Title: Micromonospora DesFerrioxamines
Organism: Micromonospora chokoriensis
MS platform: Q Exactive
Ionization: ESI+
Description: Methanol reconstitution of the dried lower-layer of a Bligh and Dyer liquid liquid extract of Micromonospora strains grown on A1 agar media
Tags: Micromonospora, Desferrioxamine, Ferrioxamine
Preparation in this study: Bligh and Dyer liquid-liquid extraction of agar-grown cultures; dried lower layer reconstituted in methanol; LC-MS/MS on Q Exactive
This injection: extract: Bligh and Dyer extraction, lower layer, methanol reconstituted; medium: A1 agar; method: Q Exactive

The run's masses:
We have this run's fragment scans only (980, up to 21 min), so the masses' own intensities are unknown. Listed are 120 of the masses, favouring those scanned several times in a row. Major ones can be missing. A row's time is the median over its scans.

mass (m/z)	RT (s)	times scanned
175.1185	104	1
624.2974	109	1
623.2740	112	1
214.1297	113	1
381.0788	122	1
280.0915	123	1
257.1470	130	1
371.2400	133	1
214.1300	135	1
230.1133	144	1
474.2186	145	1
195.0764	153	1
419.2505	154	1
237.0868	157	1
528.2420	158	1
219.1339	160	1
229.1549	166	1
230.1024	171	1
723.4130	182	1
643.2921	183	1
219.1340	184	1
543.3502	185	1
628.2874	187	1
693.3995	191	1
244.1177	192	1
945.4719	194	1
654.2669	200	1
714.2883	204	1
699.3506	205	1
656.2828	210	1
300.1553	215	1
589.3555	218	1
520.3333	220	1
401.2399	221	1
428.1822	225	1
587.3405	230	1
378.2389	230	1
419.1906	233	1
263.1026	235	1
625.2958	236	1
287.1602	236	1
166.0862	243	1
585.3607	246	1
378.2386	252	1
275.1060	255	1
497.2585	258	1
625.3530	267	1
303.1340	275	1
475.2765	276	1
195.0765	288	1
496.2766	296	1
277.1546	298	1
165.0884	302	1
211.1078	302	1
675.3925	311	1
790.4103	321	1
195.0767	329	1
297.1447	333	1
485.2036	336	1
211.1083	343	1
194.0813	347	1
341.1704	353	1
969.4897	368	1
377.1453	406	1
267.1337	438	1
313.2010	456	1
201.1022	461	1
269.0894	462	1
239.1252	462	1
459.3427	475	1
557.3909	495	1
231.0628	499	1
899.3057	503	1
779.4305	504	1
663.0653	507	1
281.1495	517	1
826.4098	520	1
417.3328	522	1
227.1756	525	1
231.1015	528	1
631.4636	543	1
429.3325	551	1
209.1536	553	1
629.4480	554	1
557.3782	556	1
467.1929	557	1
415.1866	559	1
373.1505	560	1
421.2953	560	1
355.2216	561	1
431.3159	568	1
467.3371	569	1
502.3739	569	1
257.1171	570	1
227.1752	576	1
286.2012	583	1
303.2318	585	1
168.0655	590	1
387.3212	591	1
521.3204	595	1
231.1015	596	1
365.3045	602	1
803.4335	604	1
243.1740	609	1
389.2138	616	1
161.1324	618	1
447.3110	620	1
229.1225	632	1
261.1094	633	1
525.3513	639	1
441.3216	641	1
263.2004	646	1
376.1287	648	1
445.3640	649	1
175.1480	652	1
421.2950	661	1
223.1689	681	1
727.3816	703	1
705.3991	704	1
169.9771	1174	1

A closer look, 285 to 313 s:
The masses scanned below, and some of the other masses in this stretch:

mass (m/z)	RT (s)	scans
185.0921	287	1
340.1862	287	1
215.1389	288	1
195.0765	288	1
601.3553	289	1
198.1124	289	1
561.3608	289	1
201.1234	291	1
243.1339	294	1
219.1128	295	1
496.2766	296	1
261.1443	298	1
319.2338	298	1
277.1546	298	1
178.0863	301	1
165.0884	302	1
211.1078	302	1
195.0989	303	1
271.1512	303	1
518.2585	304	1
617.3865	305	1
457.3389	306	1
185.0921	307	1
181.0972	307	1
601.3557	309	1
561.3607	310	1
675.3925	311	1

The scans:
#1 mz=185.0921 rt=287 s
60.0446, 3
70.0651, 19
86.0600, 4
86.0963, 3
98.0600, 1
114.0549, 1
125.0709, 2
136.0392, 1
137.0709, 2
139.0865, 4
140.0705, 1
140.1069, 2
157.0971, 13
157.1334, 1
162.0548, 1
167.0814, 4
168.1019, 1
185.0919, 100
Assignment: The ion is C8H13N2O3+. Estimated probability 1.00. Likely class: Carboxylic acids and derivatives.
Annotated peaks:
  60.0446 C2H6NO+ (loss of C6H7NO2)
  70.0651 C4H8N+ (loss of C4H5NO3)
  86.0600 C4H8NO+ (loss of C4H5NO2)
  86.0963 C5H12N+ (loss of C3HNO3)
  98.0600 C5H8NO+ (loss of C3H5NO2)
  114.0549 C5H8NO2+ (loss of C3H5NO)
  125.0709 C6H9N2O+ (loss of C2H4O2)
  136.0392 C7H6NO2+
  137.0709 C7H9N2O+ (loss of CH4O2)
  139.0865 C7H11N2O+ (loss of CH2O2)
  140.0705 C7H10NO2+ (loss of CH3NO)
  157.0971 C7H13N2O2+ (loss of CO)
  167.0814 C8H11N2O2+ (loss of H2O)
  185.0919 C8H13N2O3+ (precursor)
Structure candidates for C8H12N2O3 [M+H]+, most likely first:
  S,R,R-cyclo(Ala, OHPro), CC1N=C(O)C2CC(O)CN2C1=O: 11%
  O=C1NC(CO)C(=O)N2CCCC12: 4%
  not listed: 85%

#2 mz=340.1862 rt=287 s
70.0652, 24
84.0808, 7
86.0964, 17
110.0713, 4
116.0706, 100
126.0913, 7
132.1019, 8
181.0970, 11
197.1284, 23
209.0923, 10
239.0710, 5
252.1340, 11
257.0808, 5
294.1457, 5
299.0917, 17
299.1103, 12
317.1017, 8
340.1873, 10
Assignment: [M+H]+ of C16H25N3O5; a weak lead is CCC(C)C(NC(=O)C1CCC(=O)N1)C(=O)N1CCCC1C(=O)O or something close to it. Estimated probability 0.54.
Annotated peaks:
  70.0652 C4H8N+
  84.0808 C5H10N+
  86.0964 C5H12N+
  116.0706 C5H10NO2+
  126.0913 C7H12NO+
  132.1019 C6H14NO2+
  181.0970 C9H13N2O2+ (loss of C7H13NO3)
  197.1284 C10H17N2O2+ (loss of C6H9NO3)
  209.0923 C10H13N2O3+ (loss of C6H13NO2)
  252.1340 C12H18N3O3+ (loss of C4H8O2)
  340.1873 C16H26N3O5+ (precursor)

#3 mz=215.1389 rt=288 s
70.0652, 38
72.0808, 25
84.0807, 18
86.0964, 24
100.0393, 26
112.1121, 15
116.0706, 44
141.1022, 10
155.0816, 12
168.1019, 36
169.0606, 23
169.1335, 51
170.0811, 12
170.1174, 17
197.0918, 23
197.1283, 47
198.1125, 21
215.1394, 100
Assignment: Ion C10H19N2O3+, likely [M+H]+ of C10H18N2O3; structure open. Estimated probability 0.94.
Annotated peaks:
  70.0652 C4H8N+ (loss of C6H11NO3)
  72.0808 C4H10N+ (loss of C6H9NO3)
  84.0807 C5H10N+ (loss of C5H9NO3)
  86.0964 C5H12N+ (loss of C5H7NO3)
  100.0393 C4H6NO2+ (loss of C6H13NO)
  112.1121 C7H14N+ (loss of C3H5NO3)
  116.0706 C5H10NO2+ (loss of C5H9NO)
  141.1022 C7H13N2O+ (loss of C3H6O2)
  155.0816 C7H11N2O2+ (loss of C3H8O)
  168.1019 C9H14NO2+ (loss of CH5NO)
  169.1335 C9H17N2O+ (loss of CH2O2)
  170.0811 C8H12NO3+ (loss of C2H7N)
  170.1174 C9H16NO2+ (loss of CH3NO)
  197.1283 C10H17N2O2+ (loss of H2O)
  198.1125 C10H16NO3+ (loss of NH3)
  215.1394 C10H19N2O3+ (precursor)

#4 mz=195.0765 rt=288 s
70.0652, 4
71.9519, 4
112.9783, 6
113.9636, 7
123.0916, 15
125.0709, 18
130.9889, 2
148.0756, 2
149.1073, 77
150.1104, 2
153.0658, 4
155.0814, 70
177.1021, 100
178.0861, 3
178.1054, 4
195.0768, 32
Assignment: Tentative composition C9H11N2O3+. The call may need more than this one scan.

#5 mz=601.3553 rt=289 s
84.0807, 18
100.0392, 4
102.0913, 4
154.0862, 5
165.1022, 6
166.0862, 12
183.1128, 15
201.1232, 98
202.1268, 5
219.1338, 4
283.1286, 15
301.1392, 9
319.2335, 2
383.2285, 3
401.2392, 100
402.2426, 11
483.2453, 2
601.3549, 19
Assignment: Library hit: deferrioxamine E; C27H48N6O9; [M+H]+; O=C1CCC(O)=NCCCCCN(O)C(=O)CCC(O)=NCCCCCN(O)C(=O)CCC(O)=NCCCCCN1O. Regioisomers cannot be ruled out by MS2.
Annotated peaks:
  84.0807 C5H10N+
  100.0392 C4H6NO2+
  102.0913 C5H12NO+
  154.0862 C8H12NO2+
  165.1022 C9H13N2O+
  166.0862 C9H12NO2+
  183.1128 C9H15N2O2+
  201.1232 C9H17N2O3+
  219.1338 C9H19N2O4+
  283.1286 C13H19N2O5+
  301.1392 C13H21N2O6+
  319.2335 C14H31N4O4+
  401.2392 C18H33N4O6+
  483.2453 C22H35N4O8+ (loss of C5H14N2O)
  601.3549 C27H49N6O9+ (precursor)

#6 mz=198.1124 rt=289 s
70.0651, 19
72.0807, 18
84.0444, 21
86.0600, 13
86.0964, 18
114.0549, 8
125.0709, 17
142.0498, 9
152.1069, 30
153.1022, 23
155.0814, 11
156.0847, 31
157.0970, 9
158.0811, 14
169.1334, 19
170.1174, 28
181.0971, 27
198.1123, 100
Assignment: The ion is C10H16NO3+. Estimated probability 0.95.
Annotated peaks:
  70.0651 C4H8N+ (loss of C6H8O3)
  72.0807 C4H10N+ (loss of C6H6O3)
  84.0444 C4H6NO+ (loss of C6H10O2)
  86.0600 C4H8NO+ (loss of C6H8O2)
  86.0964 C5H12N+ (loss of C5H4O3)
  114.0549 C5H8NO2+ (loss of C5H8O)
  142.0498 C6H8NO3+ (loss of C4H8)
  152.1069 C9H14NO+ (loss of CH2O2)
  158.0811 C7H12NO3+ (loss of C3H4)
  170.1174 C9H16NO2+ (loss of CO)
  198.1123 C10H16NO3+ (precursor)

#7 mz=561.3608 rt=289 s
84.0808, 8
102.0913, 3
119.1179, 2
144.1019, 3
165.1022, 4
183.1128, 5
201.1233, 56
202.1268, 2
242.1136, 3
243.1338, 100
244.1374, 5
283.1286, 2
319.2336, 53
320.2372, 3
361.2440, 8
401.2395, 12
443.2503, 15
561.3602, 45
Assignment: [M+H]+, C25H48N6O8, N(O)(CCCCCN)C(=O)CCC(=O)NCCCCCN(O)C(=O)CCC(=O)NCCCCCN(O)C(C)=O, deferoxamine [level 2]. (Organic acids and derivatives / Carboxylic acids and derivatives).
Annotated peaks:
  84.0808 C5H10N+
  102.0913 C5H12NO+
  119.1179 C5H15N2O+
  144.1019 C7H14NO2+
  165.1022 C9H13N2O+
  183.1128 C9H15N2O2+
  201.1233 C9H17N2O3+
  243.1338 C11H19N2O4+
  283.1286 C13H19N2O5+
  319.2336 C14H31N4O4+
  361.2440 C16H33N4O5+
  401.2395 C18H33N4O6+ (loss of C7H16N2O2)
  443.2503 C20H35N4O7+ (loss of C5H14N2O)
  561.3602 C25H49N6O8+ (precursor)

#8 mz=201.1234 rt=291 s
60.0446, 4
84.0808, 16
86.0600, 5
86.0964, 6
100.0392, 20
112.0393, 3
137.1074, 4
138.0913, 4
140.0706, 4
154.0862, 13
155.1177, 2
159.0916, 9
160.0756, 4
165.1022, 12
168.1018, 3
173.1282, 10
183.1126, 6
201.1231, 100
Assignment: The ion is C9H17N2O3+. Estimated probability 0.99.
Annotated peaks:
  60.0446 C2H6NO+ (loss of C7H11NO2)
  84.0808 C5H10N+ (loss of C4H7NO3)
  86.0600 C4H8NO+ (loss of C5H9NO2)
  86.0964 C5H12N+ (loss of C4H5NO3)
  100.0392 C4H6NO2+ (loss of C5H11NO)
  112.0393 C5H6NO2+ (loss of C4H11NO)
  137.1074 C8H13N2+ (loss of CH2O2 + H2O)
  138.0913 C8H12NO+ (loss of CH5NO2)
  140.0706 C7H10NO2+ (loss of C2H7NO)
  154.0862 C8H12NO2+ (loss of CH5NO)
  155.1177 C8H15N2O+ (loss of CH2O2)
  165.1022 C9H13N2O+ (loss of 2 H2O)
  173.1282 C8H17N2O2+ (loss of CO)
  183.1126 C9H15N2O2+ (loss of H2O)
  201.1231 C9H17N2O3+ (precursor)

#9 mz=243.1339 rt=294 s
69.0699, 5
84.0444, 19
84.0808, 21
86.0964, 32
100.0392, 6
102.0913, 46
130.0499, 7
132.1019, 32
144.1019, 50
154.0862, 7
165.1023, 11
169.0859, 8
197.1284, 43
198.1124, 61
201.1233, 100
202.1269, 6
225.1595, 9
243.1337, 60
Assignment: The ion is C11H19N2O4+. Estimated probability 1.00.
Annotated peaks:
  69.0699 C5H9+ (loss of C6H10N2O4)
  84.0444 C4H6NO+ (loss of C7H13NO3)
  84.0808 C5H10N+ (loss of C6H9NO4)
  86.0964 C5H12N+ (loss of C6H7NO4)
  100.0392 C4H6NO2+ (loss of C7H13NO2)
  102.0913 C5H12NO+ (loss of C6H7NO3)
  130.0499 C5H8NO3+ (loss of C6H11NO)
  132.1019 C6H14NO2+ (loss of C5H5NO2)
  144.1019 C7H14NO2+ (loss of C4H5NO2)
  154.0862 C8H12NO2+ (loss of C3H7NO2)
  165.1023 C9H13N2O+ (loss of C2H6O3)
  169.0859 C9H13O3+ (loss of C2H6N2O)
  197.1284 C10H17N2O2+ (loss of CH2O2)
  198.1124 C10H16NO3+ (loss of CH3NO)
  201.1233 C9H17N2O3+ (loss of C2H2O)
  243.1337 C11H19N2O4+ (precursor)

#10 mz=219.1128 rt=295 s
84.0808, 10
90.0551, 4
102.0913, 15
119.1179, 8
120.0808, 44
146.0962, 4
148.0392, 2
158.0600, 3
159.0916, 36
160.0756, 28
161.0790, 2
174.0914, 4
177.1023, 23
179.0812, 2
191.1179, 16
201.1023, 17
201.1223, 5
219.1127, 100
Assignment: The ion is C12H15N2O2+. Estimated probability 1.00.
Annotated peaks:
  84.0808 C5H10N+ (loss of C7H5NO2)
  90.0551 C3H8NO2+ (loss of C9H7N)
  120.0808 C8H10N+ (loss of C4H5NO2)
  146.0962 C10H12N+ (loss of C2H3NO2)
  148.0392 C8H6NO2+ (loss of C4H9N)
  158.0600 C10H8NO+ (loss of C2H7NO)
  159.0916 C10H11N2+ (loss of C2H4O2)
  160.0756 C10H10NO+ (loss of C2H5NO)
  174.0914 C11H12NO+ (loss of CH3NO)
  177.1023 C10H13N2O+ (loss of C2H2O)
  179.0812 C9H11N2O2+ (loss of C3H4)
  191.1179 C11H15N2O+ (loss of CO)
  201.1023 C12H13N2O+ (loss of H2O)
  219.1127 C12H15N2O2+ (precursor)

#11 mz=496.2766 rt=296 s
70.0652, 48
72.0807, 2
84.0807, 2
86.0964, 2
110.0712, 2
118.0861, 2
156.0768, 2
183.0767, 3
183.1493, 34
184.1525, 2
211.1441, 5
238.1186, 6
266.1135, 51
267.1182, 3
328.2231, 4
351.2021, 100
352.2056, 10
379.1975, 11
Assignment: Ion C23H38N5O7+, likely [M+H]+ of C23H37N5O7; structure open. Estimated probability 0.92. Likely class: Polypeptides.
Annotated peaks:
  70.0652 C4H8N+
  183.1493 C10H19N2O+
  211.1441 C11H19N2O2+
  238.1186 C11H16N3O3+
  266.1135 C12H16N3O4+
  351.2021 C17H27N4O4+ (loss of C6H11NO3)
  379.1975 C18H27N4O5+ (loss of C5H11NO2)
Structure candidates for C23H37N5O7 [M+H]+, most likely first:
  CCC(C)C(NC(=O)C1CCCN1C(=O)CNC(=O)C1CCC(=O)N1)C(=O)NC(C(=O)O)C(C)C (in silico): 8%
  CC(C)CC(NC(=O)C1CCCN1C(=O)CNC(=O)C1CCC(=O)N1)C(=O)NC(C(=O)O)C(C)C (in silico): 6%
  not listed: 86%

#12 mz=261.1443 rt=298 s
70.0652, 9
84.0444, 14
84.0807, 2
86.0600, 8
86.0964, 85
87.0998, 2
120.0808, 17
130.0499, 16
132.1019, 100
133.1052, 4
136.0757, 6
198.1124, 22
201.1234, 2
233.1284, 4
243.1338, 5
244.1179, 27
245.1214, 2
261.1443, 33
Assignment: [M+H]+ of C11H20N2O5; a weak lead is 2-[[(4S)-4-amino-4-carboxybutanoyl]amino]hexanoic acid, CCCCC(NC(=O)CCC(N)C(=O)O)C(=O)O or something close to it. Estimated probability 0.51. Likely class: Carboxylic acids and derivatives.
Annotated peaks:
  70.0652 C4H8N+ (loss of C7H13NO5)
  84.0444 C4H6NO+ (loss of C7H15NO4)
  86.0600 C4H8NO+ (loss of C7H13NO4)
  86.0964 C5H12N+ (loss of C6H9NO5)
  120.0808 C8H10N+
  130.0499 C5H8NO3+ (loss of C6H13NO2)
  132.1019 C6H14NO2+ (loss of C5H7NO3)
  136.0757 C8H10NO+
  198.1124 C10H16NO3+ (loss of CH5NO2)
  243.1338 C11H19N2O4+ (loss of H2O)
  244.1179 C11H18NO5+ (loss of NH3)
  261.1443 C11H21N2O5+ (precursor)

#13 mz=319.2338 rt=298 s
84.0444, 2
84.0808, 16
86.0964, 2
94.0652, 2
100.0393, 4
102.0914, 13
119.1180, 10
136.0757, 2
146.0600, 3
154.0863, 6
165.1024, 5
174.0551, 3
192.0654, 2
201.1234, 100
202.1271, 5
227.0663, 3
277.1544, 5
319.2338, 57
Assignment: Ion C14H31N4O4+, likely [M+H]+ of C14H30N4O4; structure open. Estimated probability 0.90.
Annotated peaks:
  84.0808 C5H10N+
  102.0914 C5H12NO+
  119.1180 C5H15N2O+
  154.0863 C8H12NO2+
  165.1024 C9H13N2O+
  201.1234 C9H17N2O3+ (loss of C5H14N2O)
  319.2338 C14H31N4O4+ (precursor)
Structure candidates for C14H30N4O4 [M+H]+, most likely first:
  NCCCCCN(O)C(=O)CCC(=O)NCCCCCNO (in silico): 17%
  NCCCCCN(O)C(=O)CCC(=O)N(O)CCCCCN (in silico): 4%
  not listed: 79%

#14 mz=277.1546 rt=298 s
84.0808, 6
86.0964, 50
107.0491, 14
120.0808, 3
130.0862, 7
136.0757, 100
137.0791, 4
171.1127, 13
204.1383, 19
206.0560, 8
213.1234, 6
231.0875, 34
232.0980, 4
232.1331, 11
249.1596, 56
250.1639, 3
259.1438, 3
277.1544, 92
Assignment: Level 3: C15H20N2O3 | [M+H]+ | Cyclo(Tyr-Leu) or isomer | CC(C)CC1NC(=O)C(Cc2ccc(O)cc2)NC1=O. Class: Carboxylic acids and derivatives.
Annotated peaks:
  86.0964 C5H12N+ (loss of C10H9NO3)
  107.0491 C7H7O+ (loss of C8H14N2O2)
  136.0757 C8H10NO+ (loss of C7H11NO2)
  171.1127 C8H15N2O2+ (loss of C7H6O)
  232.1331 C14H18NO2+ (loss of CH3NO)
  249.1596 C14H21N2O2+ (loss of CO)
  277.1544 C15H21N2O3+ (precursor)

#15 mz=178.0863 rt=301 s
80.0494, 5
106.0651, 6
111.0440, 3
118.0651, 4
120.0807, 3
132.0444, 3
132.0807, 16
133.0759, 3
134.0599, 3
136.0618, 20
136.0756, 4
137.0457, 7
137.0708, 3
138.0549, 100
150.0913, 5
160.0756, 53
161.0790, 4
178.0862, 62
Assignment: The ion is C10H12NO2+. Estimated probability 0.98.
Annotated peaks:
  80.0494 C5H6N+ (loss of C5H6O2)
  106.0651 C7H8N+ (loss of C3H4O2)
  132.0807 C9H10N+ (loss of CH2O2)
  138.0549 C7H8NO2+ (loss of C3H4)
  150.0913 C9H12NO+ (loss of CO)
  160.0756 C10H10NO+ (loss of H2O)
  178.0862 C10H12NO2+ (precursor)

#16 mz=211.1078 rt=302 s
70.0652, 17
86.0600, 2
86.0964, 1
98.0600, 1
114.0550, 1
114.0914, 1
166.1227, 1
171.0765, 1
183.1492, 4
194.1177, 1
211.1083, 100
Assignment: Ion C10H15N2O3+, likely [M+H]+ of C10H14N2O3; structure open. Estimated probability 0.95.
Annotated peaks:
  70.0652 C4H8N+ (loss of C6H7NO3)
  86.0600 C4H8NO+ (loss of C6H7NO2)
  86.0964 C5H12N+ (loss of C5H3NO3)
  98.0600 C5H8NO+ (loss of C5H7NO2)
  114.0550 C5H8NO2+ (loss of C5H7NO)
  114.0914 C6H12NO+ (loss of C4H3NO2)
  171.0765 C7H11N2O3+ (loss of C3H4)
  211.1083 C10H15N2O3+ (precursor)
Structure candidates for C10H14N2O3 [M+H]+, most likely first:
  Cyclic-Pro-hyp, O=C1C2CC(O)CN2C(=O)C2CCCN12: 35%
  not listed: 65%

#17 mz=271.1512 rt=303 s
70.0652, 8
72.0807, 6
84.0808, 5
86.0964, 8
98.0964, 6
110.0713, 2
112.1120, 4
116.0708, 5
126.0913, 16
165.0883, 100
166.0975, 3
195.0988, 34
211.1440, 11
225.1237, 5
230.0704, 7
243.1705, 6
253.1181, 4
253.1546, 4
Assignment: Tentative composition C10H19N6O3+. The call may need more than this one scan. Estimated probability 0.73.
Annotated peaks:
  70.0652 C4H8N+
  72.0807 C4H10N+ (loss of C6H9N5O3)
  84.0808 C5H10N+ (loss of C5H9N5O3)
  86.0964 C5H12N+ (loss of C5H7N5O3)
  98.0964 C6H12N+ (loss of C4H7N5O3)
  112.1120 C7H14N+ (loss of C3H5N5O3)
  116.0708 C5H10NO2+ (loss of C5H9N5O)
  126.0913 C7H12NO+ (loss of C3H7N5O2)
  165.0883 C6H9N6+ (loss of C4H10O3)
  195.0988 C7H11N6O+ (loss of C3H8O2)

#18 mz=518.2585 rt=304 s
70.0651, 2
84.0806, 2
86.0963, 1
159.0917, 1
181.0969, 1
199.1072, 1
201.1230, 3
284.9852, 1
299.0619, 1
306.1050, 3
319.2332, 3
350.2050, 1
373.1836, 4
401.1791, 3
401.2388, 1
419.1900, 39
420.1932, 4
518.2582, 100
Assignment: Ion C23H37N5NaO7+, likely [M+Na]+ of C23H37N5O7; structure open. Estimated probability 0.80.
Annotated peaks:
  70.0651 C4H8N+
  84.0806 C5H10N+
  201.1230 C9H17N2O3+
  319.2332 C14H31N4O4+ (loss of C9H6NNaO3)
  373.1836 C17H26N4NaO4+ (loss of C6H11NO3)
  401.1791 C18H26N4NaO5+ (loss of C5H11NO2)
  419.1900 C18H28N4NaO6+ (loss of C5H9NO)
  518.2582 C23H37N5NaO7+ (precursor)
Structure candidates for C23H37N5O7 [M+Na]+, most likely first:
  CC(C)CC(NC(=O)C1CCCN1C(=O)CNC(=O)C1CCC(=O)N1)C(=O)NC(C(=O)O)C(C)C (in silico): 6%
  CCC(C)C(NC(=O)C1CCCN1C(=O)CNC(=O)C1CCC(=O)N1)C(=O)NC(C(=O)O)C(C)C (in silico): 6%
  not listed: 88%

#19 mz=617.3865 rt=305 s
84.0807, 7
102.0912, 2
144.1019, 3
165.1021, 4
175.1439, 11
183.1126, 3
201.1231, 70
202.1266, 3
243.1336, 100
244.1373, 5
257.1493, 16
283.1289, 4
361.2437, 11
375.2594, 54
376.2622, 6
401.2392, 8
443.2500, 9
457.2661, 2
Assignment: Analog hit: a known compound | CC(=O)N(O)CCCCNC(=O)CCC(=O)N(O)CCCCCNC(=O)CCC(=O)N(O)CCCCCN | [M+H]+ | delta +70.0419 | +C4H6O. (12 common, 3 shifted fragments) Likely C28H52N6O9, observed as [M+H]+. The scaffold is a hypothesis.
Annotated peaks:
  84.0807 C5H10N+
  102.0912 C5H12NO+
  144.1019 C7H14NO2+
  165.1021 C9H13N2O+
  175.1439 C8H19N2O2+
  183.1126 C9H15N2O2+
  201.1231 C9H17N2O3+
  243.1336 C11H19N2O4+
  257.1493 C12H21N2O4+
  283.1289 C13H19N2O5+
  361.2437 C16H33N4O5+
  375.2594 C17H35N4O5+
  401.2392 C18H33N4O6+

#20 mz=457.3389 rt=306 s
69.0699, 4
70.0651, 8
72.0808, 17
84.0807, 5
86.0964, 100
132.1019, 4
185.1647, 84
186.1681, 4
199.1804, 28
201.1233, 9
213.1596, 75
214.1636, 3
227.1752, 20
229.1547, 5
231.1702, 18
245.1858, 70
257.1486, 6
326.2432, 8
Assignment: Ion C23H45N4O5+, likely [M+H]+ of C23H44N4O5; structure open. Estimated probability 0.99.
Annotated peaks:
  69.0699 C5H9+
  70.0651 C4H8N+
  72.0808 C4H10N+
  84.0807 C5H10N+
  86.0964 C5H12N+
  185.1647 C10H21N2O+
  199.1804 C11H23N2O+
  201.1233 C9H17N2O3+
  213.1596 C11H21N2O2+
  227.1752 C12H23N2O2+
  229.1547 C11H21N2O3+
  231.1702 C11H23N2O3+
  245.1858 C12H25N2O3+
  257.1486 C12H21N2O4+
  326.2432 C17H32N3O3+ (loss of C6H13NO2)

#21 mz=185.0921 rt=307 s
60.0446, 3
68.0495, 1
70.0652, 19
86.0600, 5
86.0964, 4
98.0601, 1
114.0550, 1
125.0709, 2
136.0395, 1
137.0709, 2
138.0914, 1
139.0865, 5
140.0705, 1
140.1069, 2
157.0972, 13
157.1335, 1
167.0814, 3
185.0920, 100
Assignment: The ion is C8H13N2O3+. Estimated probability 1.00. Likely class: Carboxylic acids and derivatives.
Annotated peaks:
  60.0446 C2H6NO+ (loss of C6H7NO2)
  70.0652 C4H8N+ (loss of C4H5NO3)
  86.0600 C4H8NO+ (loss of C4H5NO2)
  86.0964 C5H12N+ (loss of C3HNO3)
  98.0601 C5H8NO+ (loss of C3H5NO2)
  114.0550 C5H8NO2+ (loss of C3H5NO)
  125.0709 C6H9N2O+ (loss of C2H4O2)
  136.0395 C7H6NO2+
  137.0709 C7H9N2O+ (loss of CH4O2)
  139.0865 C7H11N2O+ (loss of CH2O2)
  140.0705 C7H10NO2+ (loss of CH3NO)
  157.0972 C7H13N2O2+ (loss of CO)
  167.0814 C8H11N2O2+ (loss of H2O)
  185.0920 C8H13N2O3+ (precursor)
Structure candidates for C8H12N2O3 [M+H]+, most likely first:
  S,R,R-cyclo(Ala, OHPro), CC1N=C(O)C2CC(O)CN2C1=O: 12%
  O=C1NC(CO)C(=O)N2CCCC12: 4%
  not listed: 84%

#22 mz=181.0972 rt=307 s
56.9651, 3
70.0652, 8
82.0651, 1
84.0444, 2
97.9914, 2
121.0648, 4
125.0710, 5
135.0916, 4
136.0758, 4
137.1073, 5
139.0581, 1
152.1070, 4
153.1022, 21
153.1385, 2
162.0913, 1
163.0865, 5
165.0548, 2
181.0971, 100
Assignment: The ion is C9H13N2O2+. Estimated probability 0.99.
Annotated peaks:
  70.0652 C4H8N+ (loss of C5H5NO2)
  82.0651 C5H8N+ (loss of C4H5NO2)
  84.0444 C4H6NO+ (loss of C5H7NO)
  121.0648 C8H9O+ (loss of CH4N2O)
  125.0710 C6H9N2O+ (loss of C3H4O)
  135.0916 C8H11N2+ (loss of CH2O2)
  136.0758 C8H10NO+ (loss of CH3NO)
  137.1073 C8H13N2+ (loss of CO2)
  153.1022 C8H13N2O+ (loss of CO)
  163.0865 C9H11N2O+ (loss of H2O)
  181.0971 C9H13N2O2+ (precursor)

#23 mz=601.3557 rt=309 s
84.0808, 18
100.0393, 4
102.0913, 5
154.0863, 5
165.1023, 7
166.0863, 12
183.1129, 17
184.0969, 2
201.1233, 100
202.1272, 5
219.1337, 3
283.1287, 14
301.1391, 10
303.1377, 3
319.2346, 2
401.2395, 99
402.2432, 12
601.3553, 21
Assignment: Putatively deferrioxamine E (C27H48N6O9, [M+H]+): O=C1CCC(O)=NCCCCCN(O)C(=O)CCC(O)=NCCCCCN(O)C(=O)CCC(O)=NCCCCCN1O. (Phenylpropanoids and polyketides / Macrolactams).
Annotated peaks:
  84.0808 C5H10N+
  100.0393 C4H6NO2+
  102.0913 C5H12NO+
  154.0863 C8H12NO2+
  165.1023 C9H13N2O+
  166.0863 C9H12NO2+
  183.1129 C9H15N2O2+
  201.1233 C9H17N2O3+
  219.1337 C9H19N2O4+
  283.1287 C13H19N2O5+
  301.1391 C13H21N2O6+
  319.2346 C14H31N4O4+
  401.2395 C18H33N4O6+
  601.3553 C27H49N6O9+ (precursor)

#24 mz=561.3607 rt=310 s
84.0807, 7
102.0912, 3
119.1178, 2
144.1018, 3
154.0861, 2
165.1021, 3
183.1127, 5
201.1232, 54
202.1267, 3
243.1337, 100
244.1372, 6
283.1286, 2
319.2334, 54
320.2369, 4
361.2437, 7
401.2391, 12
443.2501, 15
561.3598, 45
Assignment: deferoxamine, C25H48N6O8, [M+H]+, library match (level 2). SMILES CC(=O)N(O)CCCCCNC(=O)CCC(=O)N(O)CCCCCNC(=O)CCC(=O)N(O)CCCCCN. (Carboxylic acids and derivatives).
Annotated peaks:
  84.0807 C5H10N+
  102.0912 C5H12NO+
  119.1178 C5H15N2O+
  144.1018 C7H14NO2+
  154.0861 C8H12NO2+
  165.1021 C9H13N2O+
  183.1127 C9H15N2O2+
  201.1232 C9H17N2O3+
  243.1337 C11H19N2O4+
  283.1286 C13H19N2O5+
  319.2334 C14H31N4O4+
  361.2437 C16H33N4O5+
  401.2391 C18H33N4O6+ (loss of C7H16N2O2)
  443.2501 C20H35N4O7+ (loss of C5H14N2O)
  561.3598 C25H49N6O8+ (precursor)

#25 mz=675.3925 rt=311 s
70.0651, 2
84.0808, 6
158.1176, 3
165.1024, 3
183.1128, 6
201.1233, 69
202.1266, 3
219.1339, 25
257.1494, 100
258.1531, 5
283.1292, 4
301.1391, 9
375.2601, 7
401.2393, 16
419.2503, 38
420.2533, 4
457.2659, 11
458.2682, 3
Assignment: Ion C30H55N6O11+, likely [M+H]+ of C30H54N6O11; structure open. Estimated probability 0.99. Likely class: Fatty Acyls.
Annotated peaks:
  84.0808 C5H10N+
  183.1128 C9H15N2O2+
  201.1233 C9H17N2O3+
  219.1339 C9H19N2O4+
  257.1494 C12H21N2O4+
  301.1391 C13H21N2O6+
  375.2601 C17H35N4O5+
  401.2393 C18H33N4O6+
  419.2503 C18H35N4O7+
  457.2659 C21H37N4O7+
Structure candidates for C30H54N6O11 [M+H]+, most likely first:
  Fulvivirgamide B3, CCC(=O)NCCCCCN(O)C(=O)CCC(=O)NCCCCCN(O)C(=O)CCC(=O)NCCCCCN(O)C(=O)CCC(=O)O: 23%
  CCC(=O)N(O)CCCCCNC(=O)CCC(=O)N(O)CCCCCNC(=O)CCC(=O)N(O)CCCCCNC(=O)CCC(=O)O (in silico): 18%
  not listed: 59%

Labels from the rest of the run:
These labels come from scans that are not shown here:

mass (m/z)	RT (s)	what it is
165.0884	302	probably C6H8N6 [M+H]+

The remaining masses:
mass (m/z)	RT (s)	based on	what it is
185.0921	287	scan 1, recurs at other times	C8H13N2O3+ (perhaps background, or a peak's tail)
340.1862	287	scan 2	tentatively CCC(C)C(NC(=O)C1CCC(=O)N1)C(=O)N1CCCC1C(=O)O or an isomer, C16H25N3O5 [M+H]+
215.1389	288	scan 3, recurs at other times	probably C10H18N2O3 [M+H]+ (perhaps background, or a peak's tail)
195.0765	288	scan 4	tentatively C9H11N2O3+
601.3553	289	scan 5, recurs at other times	putatively deferrioxamine E, C27H48N6O9 [M+H]+ (perhaps background, or a peak's tail)
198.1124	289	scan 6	C10H16NO3+
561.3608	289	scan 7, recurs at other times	putatively deferoxamine, C25H48N6O8 [M+H]+ (perhaps background, or a peak's tail)
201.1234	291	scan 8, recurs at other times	C9H17N2O3+ (perhaps background, or a peak's tail)
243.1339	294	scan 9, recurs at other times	C11H19N2O4+ (perhaps background, or a peak's tail)
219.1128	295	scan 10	C12H15N2O2+
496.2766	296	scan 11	probably C23H37N5O7 [M+H]+
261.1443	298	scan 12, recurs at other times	tentatively 2-[[(4S)-4-amino-4-carboxybutanoyl]amino]hexanoic acid or an isomer, C11H20N2O5 [M+H]+ (perhaps background, or a peak's tail)
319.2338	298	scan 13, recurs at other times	probably C14H30N4O4 [M+H]+ (perhaps background, or a peak's tail)
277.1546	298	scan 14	tentatively Cyclo(Tyr-Leu) or an isomer, C15H20N2O3 [M+H]+
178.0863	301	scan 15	C10H12NO2+
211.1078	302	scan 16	probably C10H14N2O3 [M+H]+
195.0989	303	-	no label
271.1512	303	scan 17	tentatively C10H19N6O3+
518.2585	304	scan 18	probably C23H37N5O7 [M+Na]+
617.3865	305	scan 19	probably C28H52N6O9 [M+H]+
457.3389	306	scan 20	probably C23H44N4O5 [M+H]+
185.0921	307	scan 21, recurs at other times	C8H13N2O3+ (perhaps background, or a peak's tail)
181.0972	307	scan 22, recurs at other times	C9H13N2O2+ (perhaps background, or a peak's tail)
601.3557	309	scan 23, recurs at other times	putatively deferrioxamine E, C27H48N6O9 [M+H]+ (perhaps background, or a peak's tail)
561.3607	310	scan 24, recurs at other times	putatively deferoxamine, C25H48N6O8 [M+H]+ (perhaps background, or a peak's tail)
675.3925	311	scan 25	probably C30H54N6O11 [M+H]+